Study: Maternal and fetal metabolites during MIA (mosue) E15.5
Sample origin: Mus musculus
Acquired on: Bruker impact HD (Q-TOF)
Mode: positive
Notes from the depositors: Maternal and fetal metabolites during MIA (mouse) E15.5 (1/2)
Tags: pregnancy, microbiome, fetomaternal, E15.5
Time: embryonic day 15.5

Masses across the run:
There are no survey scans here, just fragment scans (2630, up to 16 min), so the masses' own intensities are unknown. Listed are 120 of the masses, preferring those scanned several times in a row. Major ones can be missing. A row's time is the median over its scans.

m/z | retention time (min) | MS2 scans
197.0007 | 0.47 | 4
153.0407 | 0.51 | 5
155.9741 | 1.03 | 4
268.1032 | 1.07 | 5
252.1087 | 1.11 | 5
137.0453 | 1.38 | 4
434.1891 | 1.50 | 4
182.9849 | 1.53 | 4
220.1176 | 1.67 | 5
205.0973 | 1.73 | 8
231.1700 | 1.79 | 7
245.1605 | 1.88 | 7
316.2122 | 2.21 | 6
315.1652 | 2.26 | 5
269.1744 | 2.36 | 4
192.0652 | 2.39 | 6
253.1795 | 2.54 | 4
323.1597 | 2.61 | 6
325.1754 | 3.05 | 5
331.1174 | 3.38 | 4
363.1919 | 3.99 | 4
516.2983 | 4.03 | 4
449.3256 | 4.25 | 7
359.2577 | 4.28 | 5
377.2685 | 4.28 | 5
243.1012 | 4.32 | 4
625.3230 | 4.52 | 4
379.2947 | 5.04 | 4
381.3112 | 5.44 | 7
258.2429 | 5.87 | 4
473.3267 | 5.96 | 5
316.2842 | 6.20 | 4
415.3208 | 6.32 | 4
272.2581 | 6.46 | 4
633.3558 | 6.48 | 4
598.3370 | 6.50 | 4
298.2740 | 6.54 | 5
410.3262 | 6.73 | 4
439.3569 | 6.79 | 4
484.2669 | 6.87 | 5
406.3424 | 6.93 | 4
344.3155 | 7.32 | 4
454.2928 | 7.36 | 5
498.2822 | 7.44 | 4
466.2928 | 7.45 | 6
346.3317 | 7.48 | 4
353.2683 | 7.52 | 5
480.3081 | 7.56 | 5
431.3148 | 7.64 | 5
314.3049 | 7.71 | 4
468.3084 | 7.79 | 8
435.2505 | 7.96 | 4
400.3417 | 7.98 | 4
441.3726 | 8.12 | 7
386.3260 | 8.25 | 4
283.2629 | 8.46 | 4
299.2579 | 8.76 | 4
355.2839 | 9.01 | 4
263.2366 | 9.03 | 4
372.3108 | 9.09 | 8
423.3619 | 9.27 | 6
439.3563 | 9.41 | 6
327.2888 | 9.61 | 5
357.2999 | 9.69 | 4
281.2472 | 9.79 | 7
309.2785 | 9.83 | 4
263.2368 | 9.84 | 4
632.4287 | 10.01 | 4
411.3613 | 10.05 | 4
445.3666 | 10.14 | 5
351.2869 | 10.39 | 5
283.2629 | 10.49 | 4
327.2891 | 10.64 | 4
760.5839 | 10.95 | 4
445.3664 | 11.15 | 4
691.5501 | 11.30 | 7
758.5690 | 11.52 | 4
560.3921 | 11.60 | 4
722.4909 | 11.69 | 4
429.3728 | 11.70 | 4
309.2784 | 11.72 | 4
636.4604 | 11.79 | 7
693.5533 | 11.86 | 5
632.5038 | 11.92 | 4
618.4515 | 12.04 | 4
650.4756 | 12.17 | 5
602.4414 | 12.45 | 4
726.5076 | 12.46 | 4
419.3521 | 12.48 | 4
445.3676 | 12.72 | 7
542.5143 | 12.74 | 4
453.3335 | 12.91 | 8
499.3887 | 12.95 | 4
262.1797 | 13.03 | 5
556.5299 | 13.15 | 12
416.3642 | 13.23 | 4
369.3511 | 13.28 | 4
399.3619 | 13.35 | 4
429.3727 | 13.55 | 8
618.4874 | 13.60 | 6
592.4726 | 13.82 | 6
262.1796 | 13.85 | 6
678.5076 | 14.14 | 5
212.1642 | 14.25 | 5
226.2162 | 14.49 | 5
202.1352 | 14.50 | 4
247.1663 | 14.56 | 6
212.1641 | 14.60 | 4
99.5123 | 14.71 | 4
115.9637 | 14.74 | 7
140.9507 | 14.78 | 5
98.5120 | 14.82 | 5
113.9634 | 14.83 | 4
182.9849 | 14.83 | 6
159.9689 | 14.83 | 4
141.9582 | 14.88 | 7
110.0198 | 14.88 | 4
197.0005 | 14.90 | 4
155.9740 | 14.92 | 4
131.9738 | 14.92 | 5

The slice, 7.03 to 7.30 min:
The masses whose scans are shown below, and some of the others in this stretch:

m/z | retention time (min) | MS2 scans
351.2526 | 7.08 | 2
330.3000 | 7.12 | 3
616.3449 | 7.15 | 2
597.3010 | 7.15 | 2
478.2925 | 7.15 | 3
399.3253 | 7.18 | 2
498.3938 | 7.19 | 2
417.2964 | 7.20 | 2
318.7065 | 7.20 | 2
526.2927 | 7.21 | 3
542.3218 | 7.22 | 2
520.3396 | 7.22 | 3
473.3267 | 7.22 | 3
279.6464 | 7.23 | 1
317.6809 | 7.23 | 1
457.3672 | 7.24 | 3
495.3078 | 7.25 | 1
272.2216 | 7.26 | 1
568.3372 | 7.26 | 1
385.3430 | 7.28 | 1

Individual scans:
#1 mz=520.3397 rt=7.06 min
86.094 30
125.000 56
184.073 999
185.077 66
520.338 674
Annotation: Best ion formula, uncertain: C26H51NO7P+. This spectrum alone may not be enough to confirm it.
Fragment ions: 125.000: C2H6O4P+ | 184.073: C5H15NO4P+ | 520.338: precursor

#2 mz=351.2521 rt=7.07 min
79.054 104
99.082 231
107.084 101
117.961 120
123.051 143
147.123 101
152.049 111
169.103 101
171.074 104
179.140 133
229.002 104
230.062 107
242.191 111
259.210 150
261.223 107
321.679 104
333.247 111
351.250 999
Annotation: Low-mass fragments fit 79.054 C6H7+.

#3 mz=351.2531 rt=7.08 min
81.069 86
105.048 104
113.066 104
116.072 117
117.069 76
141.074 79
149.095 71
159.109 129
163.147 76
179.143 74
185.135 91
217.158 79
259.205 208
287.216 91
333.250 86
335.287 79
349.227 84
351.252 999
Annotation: Best ion formula, uncertain: C21H35O4+.

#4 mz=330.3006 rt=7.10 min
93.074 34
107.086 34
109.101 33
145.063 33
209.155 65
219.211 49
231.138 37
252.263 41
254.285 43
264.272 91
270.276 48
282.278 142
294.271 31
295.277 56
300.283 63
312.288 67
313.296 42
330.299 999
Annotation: Best ion formula, uncertain: C19H40NO3+.

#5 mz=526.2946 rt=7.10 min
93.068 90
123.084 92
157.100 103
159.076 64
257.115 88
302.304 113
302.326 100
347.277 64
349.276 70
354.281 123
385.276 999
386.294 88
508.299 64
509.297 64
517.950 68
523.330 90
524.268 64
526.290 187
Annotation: Mass differences fit C2H8NO4P to 385.276. Low-mass fragments fit 159.076 C6H11N2O3+.

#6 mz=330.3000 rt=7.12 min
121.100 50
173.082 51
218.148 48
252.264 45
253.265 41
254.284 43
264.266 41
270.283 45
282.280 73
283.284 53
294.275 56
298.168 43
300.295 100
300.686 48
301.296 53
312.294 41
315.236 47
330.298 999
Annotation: Low-mass fragments fit 121.100 C9H13+.

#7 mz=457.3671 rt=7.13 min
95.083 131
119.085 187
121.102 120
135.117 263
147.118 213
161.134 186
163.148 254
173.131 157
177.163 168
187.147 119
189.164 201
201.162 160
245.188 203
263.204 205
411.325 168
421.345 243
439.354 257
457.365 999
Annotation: Ion formula C30H49O3+; adduct and structure open. This scan alone may not settle the call.

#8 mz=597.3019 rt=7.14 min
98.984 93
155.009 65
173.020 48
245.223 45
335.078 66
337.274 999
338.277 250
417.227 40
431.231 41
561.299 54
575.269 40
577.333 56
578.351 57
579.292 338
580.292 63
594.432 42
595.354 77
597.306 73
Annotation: Tentatively the lipid LPI 18:2 (C27H49O12P, [M+H]+).
Fragment ions: 98.984: H4O4P+ | 173.020: C3H10O6P+ | 337.274: C21H37O3+ | 579.292: C27H48O11P+ (H2O lost) | 597.306: precursor

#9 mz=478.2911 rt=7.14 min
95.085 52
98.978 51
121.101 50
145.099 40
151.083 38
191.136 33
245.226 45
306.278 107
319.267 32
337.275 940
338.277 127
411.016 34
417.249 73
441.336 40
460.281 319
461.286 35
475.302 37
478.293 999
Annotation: LPE 18:2, C23H44NO7P, [M+H]+; lysophosphatidylethanolamine by its class-specific fragments.
Fragment ions: 95.085: C7H11+ | 121.101: C9H13+ | 245.226: C18H29+ | 306.278: C20H36NO+ | 460.281: C23H43NO6P+ (H2O lost) | 478.293: precursor

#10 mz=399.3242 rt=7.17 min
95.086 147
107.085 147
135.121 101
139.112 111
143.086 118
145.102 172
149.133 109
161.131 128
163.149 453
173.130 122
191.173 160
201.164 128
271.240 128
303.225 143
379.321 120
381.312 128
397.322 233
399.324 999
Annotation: Low-mass fragments fit 139.112 C9H15O+, 107.085 C8H11+, 95.086 C7H11+.

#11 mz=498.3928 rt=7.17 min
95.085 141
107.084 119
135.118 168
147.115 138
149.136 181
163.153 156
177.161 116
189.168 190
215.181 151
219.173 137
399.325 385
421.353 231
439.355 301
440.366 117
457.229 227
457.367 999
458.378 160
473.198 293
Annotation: Best ion formula, uncertain: C32H52NO3+. This ion alone may not settle the call.
Fragment ions: 95.085: C7H11+ | 219.173: C15H23O+ | 399.325: C27H43O2+ (C5H9NO lost) | 421.353: C26H47NO3+• | 439.355: C30H47O2+ (C2H5NO lost) | 440.366: C30H48O2+• | 457.367: C30H49O3+ (C2H3N lost)

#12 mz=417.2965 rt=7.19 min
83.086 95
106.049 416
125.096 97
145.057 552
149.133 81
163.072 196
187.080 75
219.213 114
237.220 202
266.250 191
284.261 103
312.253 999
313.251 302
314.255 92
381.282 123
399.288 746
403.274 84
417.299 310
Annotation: Low-mass fragments fit 125.096 C8H13O+, 106.049 C3H8NO3+, 83.086 C6H11+.

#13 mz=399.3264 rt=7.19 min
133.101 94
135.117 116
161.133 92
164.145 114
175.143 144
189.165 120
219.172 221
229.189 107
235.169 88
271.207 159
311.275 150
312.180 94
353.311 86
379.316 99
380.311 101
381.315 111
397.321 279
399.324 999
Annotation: Mass differences fit H2O to 381.315. Low-mass fragments fit 135.117 C10H15+, 133.101 C10H13+.

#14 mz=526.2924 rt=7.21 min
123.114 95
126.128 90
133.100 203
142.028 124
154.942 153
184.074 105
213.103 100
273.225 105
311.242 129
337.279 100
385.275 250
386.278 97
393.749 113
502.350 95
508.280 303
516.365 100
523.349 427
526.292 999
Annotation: Level 4: C27H45NO7P+.
Fragment ions: 126.128: C8H16N+ | 133.100: C10H13+ | 508.280: C27H43NO6P+ (H2O lost) | 526.292: precursor

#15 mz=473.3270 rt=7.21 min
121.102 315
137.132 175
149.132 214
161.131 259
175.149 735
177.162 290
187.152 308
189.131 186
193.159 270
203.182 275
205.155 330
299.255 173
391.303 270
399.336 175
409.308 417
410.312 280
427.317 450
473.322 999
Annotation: Low-mass fragments fit 149.132 C11H17+, 137.132 C10H17+.

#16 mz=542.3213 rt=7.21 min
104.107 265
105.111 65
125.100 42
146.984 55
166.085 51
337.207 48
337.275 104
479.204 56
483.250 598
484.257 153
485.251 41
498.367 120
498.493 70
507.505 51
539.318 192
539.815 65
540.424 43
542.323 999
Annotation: Ion formula C26H50NNaO7P+; adduct and structure open.

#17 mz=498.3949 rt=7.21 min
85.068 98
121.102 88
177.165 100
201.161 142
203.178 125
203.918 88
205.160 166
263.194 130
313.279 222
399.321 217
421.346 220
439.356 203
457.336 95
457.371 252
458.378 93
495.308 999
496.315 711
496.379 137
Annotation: Not annotated.

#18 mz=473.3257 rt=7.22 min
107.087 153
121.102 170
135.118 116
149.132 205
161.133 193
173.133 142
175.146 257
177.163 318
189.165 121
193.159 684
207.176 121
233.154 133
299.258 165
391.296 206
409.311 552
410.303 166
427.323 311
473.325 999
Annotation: C29H45O5+; most likely C29H44O5 as [M+H]+. No structure assigned.
Fragment ions: 121.102: C9H13+ | 149.132: C11H17+ | 161.133: C12H17+ | 173.133: C13H17+ | 177.163: C13H21+ | 193.159: C13H21O+ | 233.154: C15H21O2+ | 299.258: C18H35O3+ | 409.311: C28H41O2+ (CH2O2 + H2O lost) | 410.303: C24H42O5+• | 473.325: precursor

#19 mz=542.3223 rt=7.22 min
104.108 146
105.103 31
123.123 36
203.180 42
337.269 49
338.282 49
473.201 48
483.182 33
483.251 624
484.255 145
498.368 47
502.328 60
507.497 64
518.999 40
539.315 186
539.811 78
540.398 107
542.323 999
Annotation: Ion formula C26H50NNaO7P+; adduct and structure open. This scan alone may not settle the call.

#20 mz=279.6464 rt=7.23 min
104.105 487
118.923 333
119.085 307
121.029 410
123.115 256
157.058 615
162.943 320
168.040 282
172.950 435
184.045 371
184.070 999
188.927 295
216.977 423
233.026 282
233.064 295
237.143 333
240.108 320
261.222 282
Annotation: Unknown.

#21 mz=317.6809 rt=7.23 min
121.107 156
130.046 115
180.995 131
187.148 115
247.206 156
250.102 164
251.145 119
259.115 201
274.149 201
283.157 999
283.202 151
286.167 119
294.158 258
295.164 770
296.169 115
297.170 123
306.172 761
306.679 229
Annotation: No annotation.

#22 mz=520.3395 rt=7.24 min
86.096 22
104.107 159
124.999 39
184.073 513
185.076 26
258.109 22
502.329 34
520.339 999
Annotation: [M+H]+ of LPC 18:2, C26H50NO7P (rule-based lipid annotation). Double-bond position and branching are not determined.
Fragment ions: 86.096: C5H12N+ | 104.107: C5H14NO+ | 124.999: C2H6O4P+ | 184.073: C5H15NO4P+ | 502.329: C26H49NO6P+ (H2O lost) | 520.339: precursor

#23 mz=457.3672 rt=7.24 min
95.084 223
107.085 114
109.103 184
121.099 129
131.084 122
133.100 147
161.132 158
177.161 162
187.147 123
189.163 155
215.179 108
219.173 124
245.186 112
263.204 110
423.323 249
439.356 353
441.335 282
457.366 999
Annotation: Ion formula C30H49O3+; adduct and structure open.

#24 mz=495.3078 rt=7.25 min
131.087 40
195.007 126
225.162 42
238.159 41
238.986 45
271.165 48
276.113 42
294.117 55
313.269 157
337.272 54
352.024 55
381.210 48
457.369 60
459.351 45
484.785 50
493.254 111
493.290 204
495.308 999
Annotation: Elutes with scan 18, and together they fit one molecule, C29H44O5, as [M+H]+ there and [M+Na]+ here. That would make the ion C29H44NaO5+.

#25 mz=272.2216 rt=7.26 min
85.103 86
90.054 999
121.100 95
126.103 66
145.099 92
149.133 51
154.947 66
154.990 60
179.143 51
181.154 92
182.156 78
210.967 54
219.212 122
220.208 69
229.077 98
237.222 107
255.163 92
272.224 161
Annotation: C15H30NO3+; most likely C15H29NO3 as [M+H]+. No structure assigned. Class: Carboxylic acids and derivatives.
Possible structures for C15H29NO3 [M+H]+ (probability): N-Dodecanoyl-N-methylglycine, CCCCCCCCCCCC(=O)N(C)CC(=O)O 0.34 | something else 0.66
Fragment ions: 90.054: C3H8NO2+ | 149.133: C11H17+ | 179.143: C12H19O+ | 272.224: precursor

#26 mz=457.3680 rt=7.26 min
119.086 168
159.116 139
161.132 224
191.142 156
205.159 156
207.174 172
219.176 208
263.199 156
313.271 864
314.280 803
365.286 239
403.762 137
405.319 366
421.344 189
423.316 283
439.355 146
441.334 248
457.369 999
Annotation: Ion formula C30H49O3+; adduct and structure open.

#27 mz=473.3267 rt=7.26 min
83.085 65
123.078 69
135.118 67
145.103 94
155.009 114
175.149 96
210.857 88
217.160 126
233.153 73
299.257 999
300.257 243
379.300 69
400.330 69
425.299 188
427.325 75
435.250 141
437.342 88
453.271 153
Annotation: C29H45O5+; most likely C29H44O5 as [M+H]+. No structure assigned. This scan alone may not settle the call.
Fragment ions: 83.085: C6H11+ | 233.153: C15H21O2+ | 299.257: C18H35O3+ | 379.300: C27H39O+ (C2H6O4 lost)

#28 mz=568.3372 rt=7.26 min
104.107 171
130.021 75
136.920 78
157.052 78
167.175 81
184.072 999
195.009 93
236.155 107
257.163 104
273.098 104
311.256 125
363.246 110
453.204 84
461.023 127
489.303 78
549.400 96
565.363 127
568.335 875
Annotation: LPC 22:6, C30H50NO7P, [M+H]+; lysophosphatidylcholine by its class-specific fragments.
Fragment ions: 104.107: C5H14NO+ | 453.204: C23H34O7P+ | 568.335: precursor

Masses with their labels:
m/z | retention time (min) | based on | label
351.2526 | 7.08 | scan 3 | tentatively C21H35O4+
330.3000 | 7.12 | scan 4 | tentatively C19H40NO3+
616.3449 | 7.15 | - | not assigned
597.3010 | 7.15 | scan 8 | tentatively LPI 18:2, C27H49O12P [M+H]+
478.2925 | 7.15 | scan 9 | LPE 18:2, C23H44NO7P [M+H]+
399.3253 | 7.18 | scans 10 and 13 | not assigned
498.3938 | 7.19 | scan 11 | tentatively C32H52NO3+
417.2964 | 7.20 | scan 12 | not assigned
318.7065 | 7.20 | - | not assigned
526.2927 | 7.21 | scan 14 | C27H45NO7P+
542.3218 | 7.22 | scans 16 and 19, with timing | probably [M+Na]+ of the molecule that gives 520.3396 (LPC 18:2)
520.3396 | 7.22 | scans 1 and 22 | LPC 18:2, C26H50NO7P [M+H]+
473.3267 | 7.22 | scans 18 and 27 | probably C29H44O5 [M+H]+
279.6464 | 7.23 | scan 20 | not assigned
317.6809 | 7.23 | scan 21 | not assigned
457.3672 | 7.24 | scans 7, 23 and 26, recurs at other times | probably C30H49O3+ (perhaps background, or a peak's tail)
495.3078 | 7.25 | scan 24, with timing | probably [M+Na]+ of the molecule that gives 473.3267 (C29H44O5)
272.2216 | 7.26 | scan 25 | probably C15H29NO3 [M+H]+
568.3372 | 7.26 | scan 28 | LPC 22:6, C30H50NO7P [M+H]+
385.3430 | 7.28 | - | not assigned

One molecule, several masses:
- At 7.22 min, 2 masses probably come from one molecule, LPC 18:2 (C26H50NO7P): 520.3396 [M+H]+ and 542.3218 [M+Na]+.
- At 7.22 min, 2 masses probably come from one molecule, C29H44O5: 473.3267 [M+H]+ and 495.3078 [M+Na]+.